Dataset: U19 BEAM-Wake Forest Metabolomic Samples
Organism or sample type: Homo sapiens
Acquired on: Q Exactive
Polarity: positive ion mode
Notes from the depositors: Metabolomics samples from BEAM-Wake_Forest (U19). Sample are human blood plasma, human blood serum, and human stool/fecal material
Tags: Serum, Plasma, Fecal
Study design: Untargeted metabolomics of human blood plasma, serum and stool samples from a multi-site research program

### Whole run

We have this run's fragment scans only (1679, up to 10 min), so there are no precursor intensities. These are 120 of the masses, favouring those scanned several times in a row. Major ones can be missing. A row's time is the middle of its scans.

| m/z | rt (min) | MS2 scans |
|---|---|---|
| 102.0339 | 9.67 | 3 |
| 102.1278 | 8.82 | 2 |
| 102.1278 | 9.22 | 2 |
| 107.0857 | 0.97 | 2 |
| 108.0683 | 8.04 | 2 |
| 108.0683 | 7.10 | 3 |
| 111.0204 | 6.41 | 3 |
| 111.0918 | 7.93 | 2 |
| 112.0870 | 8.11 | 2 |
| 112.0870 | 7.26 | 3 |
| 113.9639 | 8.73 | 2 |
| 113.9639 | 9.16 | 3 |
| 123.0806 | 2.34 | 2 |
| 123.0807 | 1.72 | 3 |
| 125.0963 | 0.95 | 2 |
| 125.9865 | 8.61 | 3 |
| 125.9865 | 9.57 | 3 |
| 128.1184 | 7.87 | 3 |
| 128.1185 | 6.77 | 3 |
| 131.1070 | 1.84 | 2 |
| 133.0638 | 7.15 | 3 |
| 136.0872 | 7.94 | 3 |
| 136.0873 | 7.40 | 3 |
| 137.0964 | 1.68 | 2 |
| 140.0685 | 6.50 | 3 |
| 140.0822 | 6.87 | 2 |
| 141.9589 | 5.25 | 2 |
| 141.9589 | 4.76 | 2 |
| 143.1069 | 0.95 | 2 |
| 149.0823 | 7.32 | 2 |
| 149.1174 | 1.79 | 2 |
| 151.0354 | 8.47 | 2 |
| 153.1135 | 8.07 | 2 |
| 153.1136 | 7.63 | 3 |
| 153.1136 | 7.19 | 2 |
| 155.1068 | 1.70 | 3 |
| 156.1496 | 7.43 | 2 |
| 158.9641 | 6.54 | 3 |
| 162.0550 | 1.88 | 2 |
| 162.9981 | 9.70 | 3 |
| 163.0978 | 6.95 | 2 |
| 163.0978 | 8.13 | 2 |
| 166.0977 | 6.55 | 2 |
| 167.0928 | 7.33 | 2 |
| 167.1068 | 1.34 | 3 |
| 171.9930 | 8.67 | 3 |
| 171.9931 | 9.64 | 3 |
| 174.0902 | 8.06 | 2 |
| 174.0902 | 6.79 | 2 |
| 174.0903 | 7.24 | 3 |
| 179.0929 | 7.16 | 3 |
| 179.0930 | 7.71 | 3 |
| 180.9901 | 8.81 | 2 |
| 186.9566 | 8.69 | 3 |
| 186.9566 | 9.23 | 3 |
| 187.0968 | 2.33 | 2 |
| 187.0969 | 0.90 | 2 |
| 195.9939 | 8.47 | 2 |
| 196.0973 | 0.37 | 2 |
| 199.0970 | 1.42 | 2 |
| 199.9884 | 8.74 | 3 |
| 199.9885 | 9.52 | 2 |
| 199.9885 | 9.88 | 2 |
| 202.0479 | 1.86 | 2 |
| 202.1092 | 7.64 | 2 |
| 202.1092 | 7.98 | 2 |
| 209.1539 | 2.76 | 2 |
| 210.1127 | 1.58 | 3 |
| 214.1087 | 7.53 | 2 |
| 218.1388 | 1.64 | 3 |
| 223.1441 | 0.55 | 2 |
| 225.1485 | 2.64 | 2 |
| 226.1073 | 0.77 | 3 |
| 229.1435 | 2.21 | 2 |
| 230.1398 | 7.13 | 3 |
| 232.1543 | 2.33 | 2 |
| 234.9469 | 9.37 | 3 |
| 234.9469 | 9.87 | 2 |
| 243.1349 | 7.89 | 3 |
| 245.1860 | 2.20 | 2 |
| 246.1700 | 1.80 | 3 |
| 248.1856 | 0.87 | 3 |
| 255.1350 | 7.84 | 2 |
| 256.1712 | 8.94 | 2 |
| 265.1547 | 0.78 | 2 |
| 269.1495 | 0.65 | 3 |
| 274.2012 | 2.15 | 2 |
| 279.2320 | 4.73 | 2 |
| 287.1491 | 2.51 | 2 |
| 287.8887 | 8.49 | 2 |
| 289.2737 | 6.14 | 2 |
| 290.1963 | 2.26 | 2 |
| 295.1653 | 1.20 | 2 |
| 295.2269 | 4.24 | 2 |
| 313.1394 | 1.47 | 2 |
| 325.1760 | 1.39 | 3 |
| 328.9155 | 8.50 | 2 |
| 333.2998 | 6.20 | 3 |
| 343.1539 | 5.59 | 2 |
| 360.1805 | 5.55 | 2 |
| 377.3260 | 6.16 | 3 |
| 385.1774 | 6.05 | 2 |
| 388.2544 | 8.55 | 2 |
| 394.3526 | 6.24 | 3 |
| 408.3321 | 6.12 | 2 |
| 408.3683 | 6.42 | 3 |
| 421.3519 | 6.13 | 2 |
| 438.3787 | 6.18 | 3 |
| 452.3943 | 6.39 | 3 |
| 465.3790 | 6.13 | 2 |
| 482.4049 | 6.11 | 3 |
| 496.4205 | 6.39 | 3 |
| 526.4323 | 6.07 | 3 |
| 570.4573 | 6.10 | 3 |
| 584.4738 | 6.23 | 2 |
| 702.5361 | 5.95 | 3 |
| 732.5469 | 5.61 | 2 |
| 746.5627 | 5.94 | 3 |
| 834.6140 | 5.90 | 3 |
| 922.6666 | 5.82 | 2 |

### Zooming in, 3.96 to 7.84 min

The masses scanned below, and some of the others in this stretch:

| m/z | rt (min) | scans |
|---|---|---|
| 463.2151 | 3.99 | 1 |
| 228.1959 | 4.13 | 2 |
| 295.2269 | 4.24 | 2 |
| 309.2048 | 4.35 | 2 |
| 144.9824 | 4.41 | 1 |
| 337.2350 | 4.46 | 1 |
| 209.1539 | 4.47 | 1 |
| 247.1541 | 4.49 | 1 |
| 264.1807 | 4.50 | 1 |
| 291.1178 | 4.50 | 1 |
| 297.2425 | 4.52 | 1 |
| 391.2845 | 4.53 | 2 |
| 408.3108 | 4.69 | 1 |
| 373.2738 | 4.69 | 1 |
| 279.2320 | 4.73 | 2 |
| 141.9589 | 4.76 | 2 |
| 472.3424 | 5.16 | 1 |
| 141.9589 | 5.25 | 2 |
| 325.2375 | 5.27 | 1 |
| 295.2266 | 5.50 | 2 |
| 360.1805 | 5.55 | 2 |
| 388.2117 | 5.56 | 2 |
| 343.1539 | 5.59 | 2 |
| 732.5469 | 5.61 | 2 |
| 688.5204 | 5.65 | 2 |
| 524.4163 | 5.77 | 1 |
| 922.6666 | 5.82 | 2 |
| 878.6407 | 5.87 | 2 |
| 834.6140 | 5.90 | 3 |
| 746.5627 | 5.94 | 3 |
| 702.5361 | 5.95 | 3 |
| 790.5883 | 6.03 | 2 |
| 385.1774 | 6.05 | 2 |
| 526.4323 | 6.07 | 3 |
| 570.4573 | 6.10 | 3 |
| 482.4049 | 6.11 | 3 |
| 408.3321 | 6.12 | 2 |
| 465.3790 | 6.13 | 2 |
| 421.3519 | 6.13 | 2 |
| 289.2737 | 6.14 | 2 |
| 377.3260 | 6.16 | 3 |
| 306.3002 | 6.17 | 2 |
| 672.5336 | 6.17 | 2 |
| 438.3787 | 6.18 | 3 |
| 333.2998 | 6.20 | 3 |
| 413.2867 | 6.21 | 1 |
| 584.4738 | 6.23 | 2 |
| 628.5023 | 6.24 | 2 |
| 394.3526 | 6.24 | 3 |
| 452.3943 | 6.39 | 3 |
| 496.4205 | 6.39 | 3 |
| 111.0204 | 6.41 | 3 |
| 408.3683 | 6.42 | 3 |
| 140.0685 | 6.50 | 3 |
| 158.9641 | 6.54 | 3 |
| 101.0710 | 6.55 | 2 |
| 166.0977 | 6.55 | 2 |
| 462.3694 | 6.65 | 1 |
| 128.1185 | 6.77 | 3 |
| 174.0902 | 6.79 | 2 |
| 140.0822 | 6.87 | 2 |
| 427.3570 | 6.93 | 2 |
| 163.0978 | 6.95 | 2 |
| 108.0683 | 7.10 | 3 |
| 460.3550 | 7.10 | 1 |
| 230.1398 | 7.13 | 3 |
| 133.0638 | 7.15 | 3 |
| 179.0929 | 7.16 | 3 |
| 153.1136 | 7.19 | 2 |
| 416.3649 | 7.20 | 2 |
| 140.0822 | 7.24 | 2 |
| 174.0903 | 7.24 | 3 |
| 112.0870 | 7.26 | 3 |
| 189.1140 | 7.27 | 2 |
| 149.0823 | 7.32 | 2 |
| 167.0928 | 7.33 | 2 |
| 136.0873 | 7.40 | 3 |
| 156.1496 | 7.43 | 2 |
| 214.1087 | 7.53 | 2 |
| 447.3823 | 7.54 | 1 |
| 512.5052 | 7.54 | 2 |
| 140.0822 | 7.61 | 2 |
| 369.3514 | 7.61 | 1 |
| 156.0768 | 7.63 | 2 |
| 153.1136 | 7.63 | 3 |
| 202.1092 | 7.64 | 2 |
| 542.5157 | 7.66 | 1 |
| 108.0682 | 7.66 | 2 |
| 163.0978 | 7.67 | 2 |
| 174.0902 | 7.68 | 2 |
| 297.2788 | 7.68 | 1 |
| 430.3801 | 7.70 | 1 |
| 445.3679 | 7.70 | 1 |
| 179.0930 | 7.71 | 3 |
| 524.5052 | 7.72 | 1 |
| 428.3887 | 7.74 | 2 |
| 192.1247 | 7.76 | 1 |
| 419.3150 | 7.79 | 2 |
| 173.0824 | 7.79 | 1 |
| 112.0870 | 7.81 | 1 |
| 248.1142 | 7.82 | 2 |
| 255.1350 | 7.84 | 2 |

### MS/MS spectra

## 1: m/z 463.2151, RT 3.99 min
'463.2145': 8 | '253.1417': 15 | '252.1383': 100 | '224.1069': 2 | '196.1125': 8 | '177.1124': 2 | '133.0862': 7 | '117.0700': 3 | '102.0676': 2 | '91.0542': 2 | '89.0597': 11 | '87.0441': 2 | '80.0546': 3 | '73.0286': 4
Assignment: C28H31ClN2O2, seen as [M+H]+; assigned to desmethyl loperamide, CNC(=O)C(CCN1CCC(O)(c2ccc(Cl)cc2)CC1)(c1ccccc1)c1ccccc1. Confidence 0.97. Class: Benzene and substituted derivatives.
Structure candidates for C28H31ClN2O2 [M+H]+, most likely first: desmethyl loperamide, CNC(=O)C(CCN1CCC(O)(c2ccc(Cl)cc2)CC1)(c1ccccc1)c1ccccc1: 0.97; something else: 0.03
Peak formulas, by exact mass: 463.2145 C28H32ClN2O2+ (precursor); 252.1383 C17H18NO+; 196.1125 C14H14N+

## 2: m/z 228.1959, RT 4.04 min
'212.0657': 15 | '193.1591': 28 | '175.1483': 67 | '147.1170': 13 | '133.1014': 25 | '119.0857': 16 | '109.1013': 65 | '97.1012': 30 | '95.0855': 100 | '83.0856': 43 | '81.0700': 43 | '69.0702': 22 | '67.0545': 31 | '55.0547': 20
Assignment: Composition C13H26NO2+; not identified further. Confidence 1.00. Class: Fatty Acyls.
Peak formulas, by exact mass: 193.1591 C13H21O+ (H2O + NH3 lost); 175.1483 C13H19+ (2 H2O + NH3 lost); 147.1170 C11H15+; 133.1014 C10H13+; 119.0857 C9H11+; 109.1013 C8H13+; 97.1012 C7H13+; 95.0855 C7H11+; 83.0856 C6H11+; 81.0700 C6H9+; 69.0702 C5H9+; 67.0545 C5H7+; 55.0547 C4H7+

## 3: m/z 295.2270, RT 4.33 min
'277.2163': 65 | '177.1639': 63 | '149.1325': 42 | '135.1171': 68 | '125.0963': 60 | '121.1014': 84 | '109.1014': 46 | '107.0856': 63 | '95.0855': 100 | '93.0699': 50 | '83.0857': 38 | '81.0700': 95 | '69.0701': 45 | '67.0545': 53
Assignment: Composition C18H31O3+; not identified further. Confidence 1.00.
Peak formulas, by exact mass: 277.2163 C18H29O2+ (H2O lost); 177.1639 C13H21+; 149.1325 C11H17+; 135.1171 C10H15+; 125.0963 C8H13O+; 121.1014 C9H13+; 109.1014 C8H13+; 107.0856 C8H11+; 95.0855 C7H11+; 93.0699 C7H9+; 83.0857 C6H11+; 81.0700 C6H9+; 69.0701 C5H9+; 67.0545 C5H7+

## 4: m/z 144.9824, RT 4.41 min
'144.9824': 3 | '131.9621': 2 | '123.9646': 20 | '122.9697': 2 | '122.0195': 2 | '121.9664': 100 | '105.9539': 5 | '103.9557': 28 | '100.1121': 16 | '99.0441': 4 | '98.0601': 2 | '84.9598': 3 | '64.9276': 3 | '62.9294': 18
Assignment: Reads as inorganic or metal-containing ion. Confidence 0.80.

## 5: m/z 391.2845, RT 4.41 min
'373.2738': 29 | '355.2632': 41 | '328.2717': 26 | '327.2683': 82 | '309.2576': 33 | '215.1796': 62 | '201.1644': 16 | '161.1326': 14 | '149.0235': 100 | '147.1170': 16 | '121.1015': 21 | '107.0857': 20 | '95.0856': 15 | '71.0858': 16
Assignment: Ion C24H39O4+, likely [M+H]+ of C24H38O4; structure open. Confidence 0.71. Class: Steroids and steroid derivatives.
Structure candidates for C24H38O4 [M+H]+, most likely first: 3alpha,12beta-Dihydroxy-5beta-chol-9(11)-en-24-oic Acid, CC(CCC(=O)O)C1CCC2C3CCC4CC(O)CCC4(C)C3=CC(O)C12C: 0.13; 3beta-Hydroxy-11-oxo-5beta-cholan-24-oic Acid, CC(CCC(=O)O)C1CCC2C3CCC4CC(O)CCC4(C)C3C(=O)CC12C: 0.05; CC(CCC(=O)O)C1CCC2C3CCC4CCCCC4(C)C3C(=O)C(O)C12C: 0.04; something else: 0.78
Peak formulas, by exact mass: 373.2738 C24H37O3+ (H2O lost); 355.2632 C24H35O2+ (2 H2O lost); 327.2683 C23H35O+ (CH2O2 + H2O lost); 309.2576 C23H33+; 215.1796 C16H23+; 201.1644 C15H21+; 161.1326 C12H17+; 149.0235 C8H5O3+; 147.1170 C11H15+; 121.1015 C9H13+; 107.0857 C8H11+; 95.0856 C7H11+; 71.0858 C5H11+

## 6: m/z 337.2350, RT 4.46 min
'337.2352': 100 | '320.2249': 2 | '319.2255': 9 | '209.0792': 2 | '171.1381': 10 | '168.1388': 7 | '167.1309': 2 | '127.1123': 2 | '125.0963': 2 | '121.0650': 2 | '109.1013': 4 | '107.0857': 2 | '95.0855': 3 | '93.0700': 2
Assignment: Ion C18H34NaO4+, likely [M+Na]+ of C18H34O4; structure open. Another ion of the same compound would help confirm this. Confidence 0.87.
Peak formulas, by exact mass: 337.2352 C18H34NaO4+ (precursor); 319.2255 C18H32NaO3+ (H2O lost); 209.0792 C9H14NaO4+; 171.1381 C10H19O2+; 127.1123 C8H15O+; 125.0963 C8H13O+; 121.0650 C8H9O+; 109.1013 C8H13+; 107.0857 C8H11+; 95.0855 C7H11+; 93.0700 C7H9+

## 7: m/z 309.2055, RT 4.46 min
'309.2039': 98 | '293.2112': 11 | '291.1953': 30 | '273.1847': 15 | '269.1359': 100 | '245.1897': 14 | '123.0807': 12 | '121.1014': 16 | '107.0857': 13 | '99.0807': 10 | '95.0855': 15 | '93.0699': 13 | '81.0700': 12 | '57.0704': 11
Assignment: Losses from the precursor: H2O to 291.1953, 2 H2O to 273.1847, CH2O2 + H2O to 245.1897. Small ions: 123.0807 C8H11O+, 121.1014 C9H13+, 107.0857 C8H11+, 99.0807 C6H11O+, 95.0855 C7H11+, 93.0699 C7H9+, 81.0700 C6H9+, 57.0704 C4H9+.

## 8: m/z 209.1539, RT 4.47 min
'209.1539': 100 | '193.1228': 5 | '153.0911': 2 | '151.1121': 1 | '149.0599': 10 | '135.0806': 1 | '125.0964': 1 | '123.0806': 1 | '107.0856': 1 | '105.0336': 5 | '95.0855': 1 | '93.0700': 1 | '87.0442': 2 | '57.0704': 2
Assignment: Best ion formula, uncertain: C13H21O2+. Confidence 0.67.
Peak formulas, by exact mass: 209.1539 C13H21O2+ (precursor); 193.1228 C12H17O2+ (CH4 lost); 153.0911 C9H13O2+ (C4H8 lost); 151.1121 C10H15O+ (C3H6O lost); 135.0806 C9H11O+ (C4H10O lost); 125.0964 C8H13O+ (C5H8O lost); 123.0806 C8H11O+ (C5H10O lost); 107.0856 C8H11+; 105.0336 C7H5O+; 95.0855 C7H11+; 93.0700 C7H9+; 87.0442 C4H7O2+; 57.0704 C4H9+

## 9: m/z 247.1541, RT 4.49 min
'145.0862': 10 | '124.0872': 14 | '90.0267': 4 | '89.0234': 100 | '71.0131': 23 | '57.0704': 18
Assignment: Tentatively dibutyl (s)-malate, CCCCOC(=O)CC(O)C(=O)OCCCC (C12H22O5, [M+H]+). Confidence 0.67. Class: Hydroxy acids and derivatives.
Structure candidates for C12H22O5 [M+H]+, most likely first: dibutyl (s)-malate, CCCCOC(=O)CC(O)C(=O)OCCCC: 0.67; something else: 0.33
Peak formulas, by exact mass: 145.0862 C7H13O3+; 89.0234 C3H5O3+; 71.0131 C3H3O2+; 57.0704 C4H9+

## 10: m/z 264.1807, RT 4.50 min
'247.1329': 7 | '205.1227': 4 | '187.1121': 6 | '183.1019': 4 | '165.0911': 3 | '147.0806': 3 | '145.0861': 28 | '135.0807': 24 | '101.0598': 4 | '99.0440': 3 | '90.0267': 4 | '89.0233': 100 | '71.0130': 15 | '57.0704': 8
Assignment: Comes out with scan 9, and together they fit one molecule, C12H22O5, as [M+H]+ there and [M+NH4]+ here. [M+NH4]+ of C12H22O5, probably dibutyl (s)-malate, CCCCOC(=O)CC(O)C(=O)OCCCC. Confidence 0.70.
Structure candidates for C12H22O5 [M+NH4]+, most likely first: dibutyl (s)-malate, CCCCOC(=O)CC(O)C(=O)OCCCC: 0.70; something else: 0.30
Peak formulas, by exact mass: 183.1019 C10H15O3+; 145.0861 C7H13O3+; 135.0807 C9H11O+; 89.0233 C3H5O3+; 71.0130 C3H3O2+; 57.0704 C4H9+

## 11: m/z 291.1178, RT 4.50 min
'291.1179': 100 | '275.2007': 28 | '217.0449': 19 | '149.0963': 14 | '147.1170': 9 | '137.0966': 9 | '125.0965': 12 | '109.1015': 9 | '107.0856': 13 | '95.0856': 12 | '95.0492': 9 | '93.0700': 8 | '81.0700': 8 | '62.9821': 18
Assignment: Appears at about the same time as scan 10, and together they fit one molecule, C12H22O5, as [M+NH4]+ there and [M+2Na-H]+ here. Without that clue: Small ions: 149.0963 C10H13O+, 147.1170 C11H15+, 137.0966 C9H13O+, 125.0965 C8H13O+, 109.1015 C8H13+, 107.0856 C8H11+, 95.0856 C7H11+, 95.0492 C6H7O+, 93.0700 C7H9+, 81.0700 C6H9+.

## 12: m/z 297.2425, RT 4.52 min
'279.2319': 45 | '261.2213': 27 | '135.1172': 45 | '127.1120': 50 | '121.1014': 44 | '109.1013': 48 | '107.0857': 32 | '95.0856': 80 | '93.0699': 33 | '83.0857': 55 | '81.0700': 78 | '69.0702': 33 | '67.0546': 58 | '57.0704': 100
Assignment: Tentatively the lipid FA 18:1;O2 (C18H34O4, [M+H-H2O]+). Confidence 0.53.
Peak formulas, by exact mass: 279.2319 C18H31O2+ (H2O lost); 261.2213 C18H29O+ (2 H2O lost); 135.1172 C10H15+; 127.1120 C8H15O+; 121.1014 C9H13+; 109.1013 C8H13+; 107.0857 C8H11+; 95.0856 C7H11+; 93.0699 C7H9+; 83.0857 C6H11+; 81.0700 C6H9+; 69.0702 C5H9+; 67.0546 C5H7+; 57.0704 C4H9+

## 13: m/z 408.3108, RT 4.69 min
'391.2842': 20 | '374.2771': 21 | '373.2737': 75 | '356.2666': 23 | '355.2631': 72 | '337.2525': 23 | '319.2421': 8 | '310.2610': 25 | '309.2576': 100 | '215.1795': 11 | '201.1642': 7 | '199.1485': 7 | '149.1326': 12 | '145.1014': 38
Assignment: [M+NH4]+ of C24H38O4. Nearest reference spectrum 12-Ketolithocholic acid, CC12CCC(O)CC1CCC1C2CC(=O)C2(C)C(C(C)CCC(=O)O)CCC12; the fit is partial, so an isomer is as likely. Belongs to Lipids and lipid-like molecules > Steroids and steroid derivatives.
Peak formulas, by exact mass: 391.2842 C24H39O4+ (NH3 lost); 373.2737 C24H37O3+ (H2O + NH3 lost); 355.2631 C24H35O2+ (2 H2O + NH3 lost); 337.2525 C24H33O+; 309.2576 C23H33+; 215.1795 C16H23+; 201.1642 C15H21+; 199.1485 C15H19+; 149.1326 C11H17+; 145.1014 C11H13+

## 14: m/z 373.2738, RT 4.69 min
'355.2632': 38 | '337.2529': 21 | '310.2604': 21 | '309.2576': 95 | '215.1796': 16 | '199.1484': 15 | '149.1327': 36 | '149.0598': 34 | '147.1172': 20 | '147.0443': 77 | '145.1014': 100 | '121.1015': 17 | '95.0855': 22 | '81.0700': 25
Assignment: Comes out with scan 13, and together they fit one molecule, C24H38O4, as [M+NH4]+ there and [M+H-H2O]+ here. The ion is then C24H37O3+.
Peak formulas, by exact mass: 355.2632 C24H35O2+ (H2O lost); 337.2529 C24H33O+ (2 H2O lost); 309.2576 C23H33+ (CH2O2 + H2O lost); 215.1796 C16H23+; 199.1484 C15H19+; 149.1327 C11H17+; 149.0598 C9H9O2+; 147.1172 C11H15+; 147.0443 C9H7O2+; 145.1014 C11H13+; 121.1015 C9H13+; 95.0855 C7H11+; 81.0700 C6H9+

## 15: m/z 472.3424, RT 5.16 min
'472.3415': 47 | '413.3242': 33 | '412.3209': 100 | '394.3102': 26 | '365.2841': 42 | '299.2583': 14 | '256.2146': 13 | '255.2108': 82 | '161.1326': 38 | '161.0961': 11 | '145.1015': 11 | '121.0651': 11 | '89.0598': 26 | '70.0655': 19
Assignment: Composition C29H46NO4+; not identified further. Confidence 1.00. Class: Steroids and steroid derivatives.
Peak formulas, by exact mass: 472.3415 C29H46NO4+ (precursor); 412.3209 C27H42NO2+ (C2H4O2 lost); 394.3102 C27H40NO+ (C2H6O3 lost); 365.2841 C26H37O+; 299.2583 C18H35O3+; 255.2108 C19H27+; 161.1326 C12H17+; 161.0961 C11H13O+; 145.1015 C11H13+; 121.0651 C8H9O+; 70.0655 C4H8N+

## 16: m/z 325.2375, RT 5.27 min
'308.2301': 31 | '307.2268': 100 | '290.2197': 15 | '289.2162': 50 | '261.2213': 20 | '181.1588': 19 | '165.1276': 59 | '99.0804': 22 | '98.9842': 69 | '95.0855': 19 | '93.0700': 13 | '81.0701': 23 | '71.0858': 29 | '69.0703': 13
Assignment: Ion C19H33O4+, likely [M+H]+ of C19H32O4; structure open. Confidence 0.92.
Peak formulas, by exact mass: 307.2268 C19H31O3+ (H2O lost); 289.2162 C19H29O2+ (2 H2O lost); 261.2213 C18H29O+ (CH2O2 + H2O lost); 181.1588 C12H21O+; 165.1276 C11H17O+; 99.0804 C6H11O+; 95.0855 C7H11+; 93.0700 C7H9+; 81.0701 C6H9+; 71.0858 C5H11+; 69.0703 C5H9+

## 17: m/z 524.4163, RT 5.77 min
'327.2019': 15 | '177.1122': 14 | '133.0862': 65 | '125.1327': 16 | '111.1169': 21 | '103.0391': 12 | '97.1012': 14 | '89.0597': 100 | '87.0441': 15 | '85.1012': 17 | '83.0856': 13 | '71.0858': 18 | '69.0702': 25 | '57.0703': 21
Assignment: Ion C27H58NO8+, likely [M+NH4]+ of C27H54O8; structure open. Confidence 0.91.
Peak formulas, by exact mass: 327.2019 C14H31O8+; 125.1327 C9H17+; 111.1169 C8H15+; 103.0391 C4H7O3+; 97.1012 C7H13+; 87.0441 C4H7O2+; 85.1012 C6H13+; 83.0856 C6H11+; 71.0858 C5H11+; 69.0702 C5H9+; 57.0703 C4H9+

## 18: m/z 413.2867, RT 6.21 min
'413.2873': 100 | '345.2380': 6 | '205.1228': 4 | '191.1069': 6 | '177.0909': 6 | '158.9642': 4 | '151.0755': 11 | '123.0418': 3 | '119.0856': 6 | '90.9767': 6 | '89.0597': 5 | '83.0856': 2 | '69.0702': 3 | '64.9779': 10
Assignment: Ion C21H42NaO6+, likely [M+Na]+ of C21H42O6; structure open. Another ion of the same compound would help confirm this. Confidence 0.91.
Peak formulas, by exact mass: 413.2873 C21H42NaO6+ (precursor); 205.1228 C13H17O2+; 191.1069 C12H15O2+; 177.0909 C11H13O2+; 151.0755 C9H11O2+; 123.0418 C5H8NaO2+; 119.0856 C9H11+; 83.0856 C6H11+; 69.0702 C5H9+

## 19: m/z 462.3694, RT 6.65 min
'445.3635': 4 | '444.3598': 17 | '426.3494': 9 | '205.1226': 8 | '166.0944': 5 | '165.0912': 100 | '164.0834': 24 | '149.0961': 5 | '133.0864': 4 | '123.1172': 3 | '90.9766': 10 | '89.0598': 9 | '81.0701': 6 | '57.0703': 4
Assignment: Candidate ion formulas, none certain: C27H48N3O3+, score 0.87; C25H53NO4P+, score 0.12. Top candidate: [M+H]+ of C27H47N3O3. Assuming C27H48N3O3+: assigned product ions: 444.3598 C27H46N3O2+, 426.3494 C27H44N3O+, 205.1226 C13H17O2+, 165.0912 C10H13O2+, 149.0961 C10H13O+, 81.0701 C6H9+. Losses from the precursor: H2O to 444.3598.

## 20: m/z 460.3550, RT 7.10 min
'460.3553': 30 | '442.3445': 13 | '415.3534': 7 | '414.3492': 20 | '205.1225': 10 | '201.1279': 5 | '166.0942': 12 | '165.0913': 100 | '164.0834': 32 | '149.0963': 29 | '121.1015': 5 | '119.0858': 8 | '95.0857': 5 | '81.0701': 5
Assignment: C25H51NO4P+ fits the precursor's mass; [M+H]+ of C25H50NO4P. Structure not assigned.
Peak formulas, by exact mass: 460.3553 C25H51NO4P+ (precursor); 442.3445 C25H49NO3P+ (H2O lost); 201.1279 C14H17O+; 149.0963 C10H13O+; 121.1015 C9H13+; 119.0858 C9H11+; 95.0857 C7H11+; 81.0701 C6H9+

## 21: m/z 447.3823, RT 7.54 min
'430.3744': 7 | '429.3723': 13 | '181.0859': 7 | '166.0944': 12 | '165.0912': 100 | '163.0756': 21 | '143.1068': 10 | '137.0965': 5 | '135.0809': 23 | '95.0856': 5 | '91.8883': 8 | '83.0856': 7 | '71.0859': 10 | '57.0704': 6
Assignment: Composition C29H51O3+; not identified further. Confidence 1.00. Class: Prenol lipids.
Peak formulas, by exact mass: 429.3723 C29H49O2+ (H2O lost); 181.0859 C10H13O3+; 165.0912 C10H13O2+; 163.0756 C10H11O2+; 143.1068 C8H15O2+; 137.0965 C9H13O+; 135.0809 C9H11O+; 95.0856 C7H11+; 83.0856 C6H11+; 71.0859 C5H11+; 57.0704 C4H9+

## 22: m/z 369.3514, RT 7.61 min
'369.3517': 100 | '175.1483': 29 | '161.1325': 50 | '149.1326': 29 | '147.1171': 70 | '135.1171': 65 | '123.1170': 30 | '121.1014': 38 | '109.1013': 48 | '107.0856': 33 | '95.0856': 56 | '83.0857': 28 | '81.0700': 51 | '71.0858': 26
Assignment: Composition C27H45+; not identified further. Confidence 1.00. Class: Steroids and steroid derivatives.
Peak formulas, by exact mass: 369.3517 C27H45+ (precursor); 175.1483 C13H19+; 161.1325 C12H17+; 149.1326 C11H17+; 147.1171 C11H15+; 135.1171 C10H15+; 123.1170 C9H15+; 121.1014 C9H13+; 109.1013 C8H13+; 107.0856 C8H11+; 95.0856 C7H11+; 83.0857 C6H11+; 81.0700 C6H9+; 71.0858 C5H11+

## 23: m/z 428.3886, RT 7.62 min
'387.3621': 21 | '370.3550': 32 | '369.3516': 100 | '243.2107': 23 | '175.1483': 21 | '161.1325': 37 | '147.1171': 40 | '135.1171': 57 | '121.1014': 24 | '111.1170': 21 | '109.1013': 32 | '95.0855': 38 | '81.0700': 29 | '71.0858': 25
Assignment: Best ion formula, uncertain: C29H50NO+. Confidence 0.60.
Peak formulas, by exact mass: 387.3621 C27H47O+ (C2H3N lost); 369.3516 C27H45+ (C2H5NO lost); 243.2107 C18H27+; 175.1483 C13H19+; 161.1325 C12H17+; 147.1171 C11H15+; 135.1171 C10H15+; 121.1014 C9H13+; 111.1170 C8H15+; 109.1013 C8H13+; 95.0855 C7H11+; 81.0700 C6H9+; 71.0858 C5H11+

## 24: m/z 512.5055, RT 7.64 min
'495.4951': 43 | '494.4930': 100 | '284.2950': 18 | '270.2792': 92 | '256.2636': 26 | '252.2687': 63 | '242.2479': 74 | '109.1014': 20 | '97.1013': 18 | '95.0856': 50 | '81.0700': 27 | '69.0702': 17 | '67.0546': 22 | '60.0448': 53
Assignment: Ion C32H66NO3+, likely [M+H]+ of C32H65NO3; structure open. Confidence 0.93. Class: Sphingolipids.
Peak formulas, by exact mass: 494.4930 C32H64NO2+ (H2O lost); 284.2950 C18H38NO+; 270.2792 C17H36NO+; 256.2636 C16H34NO+; 252.2687 C17H34N+; 242.2479 C15H32NO+; 109.1014 C8H13+; 97.1013 C7H13+; 95.0856 C7H11+; 81.0700 C6H9+; 69.0702 C5H9+; 67.0546 C5H7+; 60.0448 C2H6NO+

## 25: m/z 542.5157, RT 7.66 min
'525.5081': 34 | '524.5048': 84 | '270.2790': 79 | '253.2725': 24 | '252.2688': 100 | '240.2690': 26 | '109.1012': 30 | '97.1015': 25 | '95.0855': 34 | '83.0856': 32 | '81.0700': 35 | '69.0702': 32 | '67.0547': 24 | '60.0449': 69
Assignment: Ion C33H68NO4+, likely [M+H]+ of C33H67NO4; structure open. Confidence 0.96. Class: Sphingolipids.
Peak formulas, by exact mass: 524.5048 C33H66NO3+ (H2O lost); 270.2790 C17H36NO+; 252.2688 C17H34N+; 240.2690 C16H34N+; 109.1012 C8H13+; 97.1015 C7H13+; 95.0855 C7H11+; 83.0856 C6H11+; 81.0700 C6H9+; 69.0702 C5H9+; 67.0547 C5H7+; 60.0449 C2H6NO+

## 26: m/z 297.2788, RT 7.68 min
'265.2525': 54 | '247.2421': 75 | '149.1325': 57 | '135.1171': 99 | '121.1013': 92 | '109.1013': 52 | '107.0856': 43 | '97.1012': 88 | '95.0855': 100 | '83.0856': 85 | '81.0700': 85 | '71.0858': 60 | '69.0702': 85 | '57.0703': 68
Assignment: Composition C19H37O2+; not identified further. Confidence 1.00.
Peak formulas, by exact mass: 265.2525 C18H33O+ (CH4O lost); 247.2421 C18H31+; 149.1325 C11H17+; 135.1171 C10H15+; 121.1013 C9H13+; 109.1013 C8H13+; 107.0856 C8H11+; 97.1012 C7H13+; 95.0855 C7H11+; 83.0856 C6H11+; 81.0700 C6H9+; 71.0858 C5H11+; 69.0702 C5H9+; 57.0703 C4H9+

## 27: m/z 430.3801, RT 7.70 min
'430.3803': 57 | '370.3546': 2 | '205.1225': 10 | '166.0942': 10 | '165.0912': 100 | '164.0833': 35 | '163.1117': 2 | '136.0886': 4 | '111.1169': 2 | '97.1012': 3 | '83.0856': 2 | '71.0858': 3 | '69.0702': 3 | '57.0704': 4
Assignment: [M]+ of C29H50O2. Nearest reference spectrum alpha-Tocopherol, Cc1c(C)c2c(c(C)c1O)CCC(C)(CCCC(C)CCCC(C)CCCC(C)C)O2; the fit is partial, so an isomer is as likely. The spectrum does not place double bonds or branches. Class: Lipids and lipid-like molecules / Prenol lipids.
Peak formulas, by exact mass: 430.3803 C29H50O2+ (precursor); 205.1225 C13H17O2+; 165.0912 C10H13O2+; 163.1117 C11H15O+; 111.1169 C8H15+

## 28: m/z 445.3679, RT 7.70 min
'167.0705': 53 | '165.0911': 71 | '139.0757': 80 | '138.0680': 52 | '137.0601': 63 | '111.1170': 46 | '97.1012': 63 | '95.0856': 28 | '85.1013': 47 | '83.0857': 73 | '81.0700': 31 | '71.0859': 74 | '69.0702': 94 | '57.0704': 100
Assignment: Composition C29H49O3+; not identified further. Confidence 0.98.
Peak formulas, by exact mass: 167.0705 C9H11O3+; 165.0911 C10H13O2+; 139.0757 C8H11O2+; 138.0680 C8H10O2+•; 137.0601 C8H9O2+; 111.1170 C8H15+; 97.1012 C7H13+; 95.0856 C7H11+; 85.1013 C6H13+; 83.0857 C6H11+; 81.0700 C6H9+; 71.0859 C5H11+; 69.0702 C5H9+; 57.0704 C4H9+

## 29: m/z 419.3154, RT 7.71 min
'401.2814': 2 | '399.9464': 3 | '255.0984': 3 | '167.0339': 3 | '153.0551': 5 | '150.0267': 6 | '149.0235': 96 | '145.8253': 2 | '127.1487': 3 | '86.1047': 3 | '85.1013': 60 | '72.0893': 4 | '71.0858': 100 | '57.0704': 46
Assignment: The ion is best explained as C26H43O4+.
Peak formulas, by exact mass: 153.0551 C8H9O3+; 149.0235 C8H5O3+; 85.1013 C6H13+; 71.0858 C5H11+; 57.0704 C4H9+

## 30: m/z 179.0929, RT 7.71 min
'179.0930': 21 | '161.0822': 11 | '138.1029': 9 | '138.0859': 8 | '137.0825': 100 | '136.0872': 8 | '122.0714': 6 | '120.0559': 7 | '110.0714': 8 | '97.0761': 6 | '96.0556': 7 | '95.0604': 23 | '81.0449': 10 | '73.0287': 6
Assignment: Composition C8H11N4O+; not identified further. Confidence 0.96.
Peak formulas, by exact mass: 179.0930 C8H11N4O+ (precursor); 161.0822 C8H9N4+ (H2O lost); 137.0825 C6H9N4+ (C2H2O lost); 136.0872 C7H10N3+ (HNCO lost); 122.0714 C6H8N3+ (C2H3NO lost); 120.0559 C6H6N3+ (C2H5NO lost); 110.0714 C5H8N3+ (C3H3NO lost); 97.0761 C5H9N2+ (C3H2N2O lost); 96.0556 C4H6N3+ (C4H5NO lost); 95.0604 C5H7N2+ (C3H4N2O lost); 81.0449 C4H5N2+ (C4H6N2O lost)

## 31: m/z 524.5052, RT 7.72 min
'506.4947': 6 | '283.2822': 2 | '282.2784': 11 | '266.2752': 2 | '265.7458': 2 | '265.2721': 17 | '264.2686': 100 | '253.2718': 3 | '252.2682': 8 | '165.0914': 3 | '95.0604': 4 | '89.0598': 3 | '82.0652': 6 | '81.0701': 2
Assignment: Fragments are those of a ceramide. Mass fits Cer 18:1;O2/15:0, C33H65NO3, as [M+H]+. Double-bond positions are not determined.
Peak formulas, by exact mass: 506.4947 C33H64NO2+ (H2O lost); 264.2686 C18H34N+; 252.2682 C17H34N+; 82.0652 C5H8N+

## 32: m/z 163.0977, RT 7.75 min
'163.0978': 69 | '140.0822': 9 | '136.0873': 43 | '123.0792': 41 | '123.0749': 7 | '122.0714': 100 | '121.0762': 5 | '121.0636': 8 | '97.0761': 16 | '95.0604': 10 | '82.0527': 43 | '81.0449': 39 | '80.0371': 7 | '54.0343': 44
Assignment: Composition C8H11N4+; not identified further. Confidence 1.00.
Peak formulas, by exact mass: 163.0978 C8H11N4+ (precursor); 136.0873 C7H10N3+ (HCN lost); 123.0792 C6H9N3+•; 122.0714 C6H8N3+ (C2H3N lost); 121.0762 C7H9N2+ (CH2N2 lost); 97.0761 C5H9N2+ (C3H2N2 lost); 95.0604 C5H7N2+ (C3H4N2 lost); 81.0449 C4H5N2+ (C4H6N2 lost); 54.0343 C3H4N+

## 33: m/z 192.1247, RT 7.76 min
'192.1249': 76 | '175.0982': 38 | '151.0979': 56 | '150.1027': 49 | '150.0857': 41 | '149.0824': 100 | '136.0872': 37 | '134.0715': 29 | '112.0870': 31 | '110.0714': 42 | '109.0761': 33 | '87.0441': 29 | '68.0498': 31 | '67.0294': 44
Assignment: Best ion formula, uncertain: C9H14N5+. Confidence 0.88.
Peak formulas, by exact mass: 192.1249 C9H14N5+ (precursor); 175.0982 C9H11N4+ (NH3 lost); 151.0979 C7H11N4+ (C2H3N lost); 150.1027 C8H12N3+ (CH2N2 lost); 149.0824 C7H9N4+ (C2H5N lost); 136.0872 C7H10N3+ (C2H4N2 lost); 134.0715 C7H8N3+ (C2H6N2 lost); 112.0870 C5H10N3+ (C4H4N2 lost); 110.0714 C5H8N3+ (C4H6N2 lost); 109.0761 C6H9N2+ (C3H5N3 lost); 68.0498 C4H6N+; 67.0294 C3H3N2+

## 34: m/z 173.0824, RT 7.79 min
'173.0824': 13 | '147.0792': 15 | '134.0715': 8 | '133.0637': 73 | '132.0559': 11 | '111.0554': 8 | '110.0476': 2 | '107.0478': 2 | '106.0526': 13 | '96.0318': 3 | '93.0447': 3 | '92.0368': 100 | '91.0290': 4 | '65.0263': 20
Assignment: Composition C9H9N4+; not identified further. Possibly formed in the source. Confidence 0.92.
Peak formulas, by exact mass: 173.0824 C9H9N4+ (precursor); 147.0792 C8H9N3+•; 134.0715 C7H8N3+ (C2HN lost); 133.0637 C7H7N3+•; 132.0559 C7H6N3+ (C2H3N lost); 106.0526 C6H6N2+•; 92.0368 C5H4N2+•; 91.0290 C5H3N2+ (C4H6N2 lost); 65.0263 C4H3N+•

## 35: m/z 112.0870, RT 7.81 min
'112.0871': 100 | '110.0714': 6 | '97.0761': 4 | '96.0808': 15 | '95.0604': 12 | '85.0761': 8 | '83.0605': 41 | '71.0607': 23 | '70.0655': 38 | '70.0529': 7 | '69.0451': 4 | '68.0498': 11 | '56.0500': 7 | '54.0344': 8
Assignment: Composition C5H10N3+; not identified further. Confidence 1.00.
Peak formulas, by exact mass: 112.0871 C5H10N3+ (precursor); 95.0604 C5H7N2+ (NH3 lost); 85.0761 C4H9N2+ (HCN lost); 83.0605 C4H7N2+ (CH3N lost); 71.0607 C3H7N2+ (C2H3N lost); 70.0655 C4H8N+ (CH2N2 lost); 69.0451 C3H5N2+ (C2H5N lost); 68.0498 C4H6N+ (CH4N2 lost); 56.0500 C3H6N+ (C2H4N2 lost); 54.0344 C3H4N+ (C2H6N2 lost)

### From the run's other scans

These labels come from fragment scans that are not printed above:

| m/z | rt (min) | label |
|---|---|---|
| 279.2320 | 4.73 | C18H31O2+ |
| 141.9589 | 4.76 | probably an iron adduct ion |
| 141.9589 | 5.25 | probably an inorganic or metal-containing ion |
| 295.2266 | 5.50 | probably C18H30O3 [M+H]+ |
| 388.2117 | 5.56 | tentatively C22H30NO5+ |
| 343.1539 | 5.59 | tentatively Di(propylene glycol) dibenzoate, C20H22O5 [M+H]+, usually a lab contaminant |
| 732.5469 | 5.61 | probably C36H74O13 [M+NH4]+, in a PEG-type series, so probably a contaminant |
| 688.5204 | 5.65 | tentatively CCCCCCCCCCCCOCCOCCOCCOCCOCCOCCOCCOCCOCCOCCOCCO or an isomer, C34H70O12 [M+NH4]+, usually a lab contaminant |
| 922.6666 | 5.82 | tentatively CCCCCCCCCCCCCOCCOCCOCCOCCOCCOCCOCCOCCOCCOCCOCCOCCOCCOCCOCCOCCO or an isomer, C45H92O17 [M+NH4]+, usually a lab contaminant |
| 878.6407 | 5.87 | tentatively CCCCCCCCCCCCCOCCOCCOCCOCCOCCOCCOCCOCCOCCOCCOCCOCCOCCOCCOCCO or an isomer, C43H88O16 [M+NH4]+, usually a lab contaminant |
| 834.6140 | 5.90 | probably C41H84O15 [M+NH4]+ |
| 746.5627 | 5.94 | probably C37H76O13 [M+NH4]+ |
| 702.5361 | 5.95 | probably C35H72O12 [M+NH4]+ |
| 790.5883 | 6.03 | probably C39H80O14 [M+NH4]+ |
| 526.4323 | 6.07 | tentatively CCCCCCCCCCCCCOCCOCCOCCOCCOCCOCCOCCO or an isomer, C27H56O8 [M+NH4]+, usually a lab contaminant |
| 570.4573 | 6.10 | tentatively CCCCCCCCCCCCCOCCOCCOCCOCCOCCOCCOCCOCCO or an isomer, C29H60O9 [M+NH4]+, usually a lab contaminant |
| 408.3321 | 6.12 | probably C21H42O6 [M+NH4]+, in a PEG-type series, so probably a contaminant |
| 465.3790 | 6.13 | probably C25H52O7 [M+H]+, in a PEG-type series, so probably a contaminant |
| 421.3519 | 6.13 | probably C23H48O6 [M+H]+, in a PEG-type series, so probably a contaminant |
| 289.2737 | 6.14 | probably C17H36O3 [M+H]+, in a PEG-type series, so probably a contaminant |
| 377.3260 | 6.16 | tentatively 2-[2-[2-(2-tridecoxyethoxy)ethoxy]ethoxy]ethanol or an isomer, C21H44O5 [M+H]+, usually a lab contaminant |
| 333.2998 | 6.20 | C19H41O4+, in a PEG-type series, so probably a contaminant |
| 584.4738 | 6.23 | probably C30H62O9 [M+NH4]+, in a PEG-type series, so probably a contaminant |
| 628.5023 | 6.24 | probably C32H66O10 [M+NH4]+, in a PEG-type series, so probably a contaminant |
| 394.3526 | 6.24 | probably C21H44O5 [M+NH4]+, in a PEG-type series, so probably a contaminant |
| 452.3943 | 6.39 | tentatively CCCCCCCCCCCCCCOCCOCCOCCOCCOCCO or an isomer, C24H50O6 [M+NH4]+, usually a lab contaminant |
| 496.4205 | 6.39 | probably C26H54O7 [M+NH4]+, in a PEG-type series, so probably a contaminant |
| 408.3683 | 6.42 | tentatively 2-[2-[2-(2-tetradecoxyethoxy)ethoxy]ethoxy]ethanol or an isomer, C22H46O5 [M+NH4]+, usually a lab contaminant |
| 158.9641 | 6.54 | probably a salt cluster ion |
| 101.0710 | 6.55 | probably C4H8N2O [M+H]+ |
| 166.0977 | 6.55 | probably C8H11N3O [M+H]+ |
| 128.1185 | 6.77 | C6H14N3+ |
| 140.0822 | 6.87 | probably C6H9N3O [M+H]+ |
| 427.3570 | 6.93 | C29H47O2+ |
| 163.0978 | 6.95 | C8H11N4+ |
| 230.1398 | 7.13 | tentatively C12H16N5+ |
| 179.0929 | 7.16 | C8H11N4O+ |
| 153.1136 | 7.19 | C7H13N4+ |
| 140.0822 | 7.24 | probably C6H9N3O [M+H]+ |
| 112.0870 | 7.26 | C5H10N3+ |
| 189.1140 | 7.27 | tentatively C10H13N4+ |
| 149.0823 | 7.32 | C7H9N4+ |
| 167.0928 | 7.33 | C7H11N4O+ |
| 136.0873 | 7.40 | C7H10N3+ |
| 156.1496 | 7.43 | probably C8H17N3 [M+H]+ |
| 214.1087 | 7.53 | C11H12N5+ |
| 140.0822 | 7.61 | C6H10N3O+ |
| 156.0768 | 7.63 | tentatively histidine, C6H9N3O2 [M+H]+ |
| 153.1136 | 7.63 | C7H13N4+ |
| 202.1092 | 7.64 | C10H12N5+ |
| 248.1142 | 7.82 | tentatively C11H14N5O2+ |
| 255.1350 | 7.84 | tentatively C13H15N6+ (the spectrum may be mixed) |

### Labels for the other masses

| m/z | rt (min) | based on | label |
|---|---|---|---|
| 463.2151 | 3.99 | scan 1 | desmethyl loperamide, C28H31ClN2O2 [M+H]+ |
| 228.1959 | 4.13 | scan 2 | C13H26NO2+ |
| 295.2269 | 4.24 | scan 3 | C18H31O3+ |
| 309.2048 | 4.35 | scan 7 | no label |
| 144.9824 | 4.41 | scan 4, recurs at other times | probably an inorganic or metal-containing ion (perhaps background, or a peak's tail) |
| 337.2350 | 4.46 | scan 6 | probably C18H34O4 [M+Na]+ |
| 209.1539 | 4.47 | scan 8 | tentatively C13H21O2+ |
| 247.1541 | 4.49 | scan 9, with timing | probably [M+H]+ of the molecule that gives 264.1807 (likely dibutyl (s)-malate), usually a lab contaminant |
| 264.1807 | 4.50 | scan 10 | likely dibutyl (s)-malate, C12H22O5 [M+NH4]+, usually a lab contaminant |
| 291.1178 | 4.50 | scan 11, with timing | probably [M+2Na-H]+ of the molecule that gives 264.1807 (likely dibutyl (s)-malate), usually a lab contaminant |
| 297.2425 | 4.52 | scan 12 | tentatively FA 18:1;O2, C18H34O4 [M+H-H2O]+ |
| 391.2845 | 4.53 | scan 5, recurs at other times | probably C24H38O4 [M+H]+ (perhaps background, or a peak's tail) |
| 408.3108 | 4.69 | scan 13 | tentatively 12-Ketolithocholic acid or an isomer, C24H38O4 [M+NH4]+ |
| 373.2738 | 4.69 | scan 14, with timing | probably [M+H-H2O]+ of the molecule that gives 408.3108 (tentatively 12-Ketolithocholic acid or an isomer) |
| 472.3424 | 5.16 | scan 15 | C29H46NO4+ |
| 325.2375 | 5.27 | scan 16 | probably C19H32O4 [M+H]+ |
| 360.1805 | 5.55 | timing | probably [M+NH4]+ of the molecule that gives 343.1539 (tentatively Di(propylene glycol) dibenzoate), usually a lab contaminant |
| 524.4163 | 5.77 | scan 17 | probably C27H54O8 [M+NH4]+ |
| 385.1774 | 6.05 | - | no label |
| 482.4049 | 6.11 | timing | probably [M+NH4]+ of the molecule that gives 465.3790 (C25H52O7), in a PEG-type series, so probably a contaminant |
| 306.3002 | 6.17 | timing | probably [M+NH4]+ of the molecule that gives 289.2737 (C17H36O3), in a PEG-type series, so probably a contaminant |
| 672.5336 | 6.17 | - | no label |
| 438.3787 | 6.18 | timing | probably [M+NH4]+ of the molecule that gives 421.3519 (C23H48O6), in a PEG-type series, so probably a contaminant |
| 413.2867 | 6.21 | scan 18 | probably C21H42O6 [M+Na]+ |
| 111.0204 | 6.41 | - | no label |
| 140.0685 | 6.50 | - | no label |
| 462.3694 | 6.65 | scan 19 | no label |
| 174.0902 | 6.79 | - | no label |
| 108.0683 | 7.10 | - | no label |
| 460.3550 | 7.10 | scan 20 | probably C25H50NO4P [M+H]+ |
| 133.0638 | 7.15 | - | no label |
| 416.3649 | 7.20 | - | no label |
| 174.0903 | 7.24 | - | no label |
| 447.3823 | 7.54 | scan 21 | C29H51O3+ |
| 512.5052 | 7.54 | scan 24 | probably C32H65NO3 [M+H]+ |
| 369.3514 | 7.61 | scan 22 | C27H45+ |
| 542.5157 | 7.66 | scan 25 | probably C33H67NO4 [M+H]+ |
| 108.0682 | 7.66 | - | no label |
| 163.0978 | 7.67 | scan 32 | C8H11N4+ |
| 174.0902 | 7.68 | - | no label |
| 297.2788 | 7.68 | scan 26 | C19H37O2+ |
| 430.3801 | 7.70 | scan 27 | tentatively alpha-Tocopherol or an isomer, C29H50O2 [M]+ |
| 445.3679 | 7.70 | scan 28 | C29H49O3+ |
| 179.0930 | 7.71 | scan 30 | C8H11N4O+ |
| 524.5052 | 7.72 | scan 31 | Cer 18:1;O2/15:0, C33H65NO3 [M+H]+ |
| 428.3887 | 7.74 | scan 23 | tentatively C29H50NO+ |
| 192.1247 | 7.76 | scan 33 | tentatively C9H14N5+ |
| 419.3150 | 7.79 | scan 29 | C26H43O4+ |
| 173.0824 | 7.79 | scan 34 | probably C9H9N4+ |
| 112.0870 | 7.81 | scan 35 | C5H10N3+ |

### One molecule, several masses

- At 4.50 min, 3 masses probably come from one molecule, likely dibutyl (s)-malate (C12H22O5), usually a lab contaminant: 264.1807 [M+NH4]+, 247.1541 [M+H]+ and 291.1178 [M+2Na-H]+.
- At 4.69 min, 2 masses probably come from one molecule, tentatively 12-Ketolithocholic acid or an isomer (C24H38O4): 408.3108 [M+NH4]+ and 373.2738 [M+H-H2O]+.
- At 5.59 min, 2 masses probably come from one molecule, tentatively Di(propylene glycol) dibenzoate (C20H22O5), usually a lab contaminant: 343.1539 [M+H]+ and 360.1805 [M+NH4]+.
- At 6.13 min, 2 masses probably come from one molecule, C25H52O7, in a PEG-type series, so probably a contaminant: 465.3790 [M+H]+ and 482.4049 [M+NH4]+.
- At 6.13 min, 2 masses probably come from one molecule, C23H48O6, in a PEG-type series, so probably a contaminant: 421.3519 [M+H]+ and 438.3787 [M+NH4]+.
- At 6.14 min, 2 masses probably come from one molecule, C17H36O3, in a PEG-type series, so probably a contaminant: 289.2737 [M+H]+ and 306.3002 [M+NH4]+.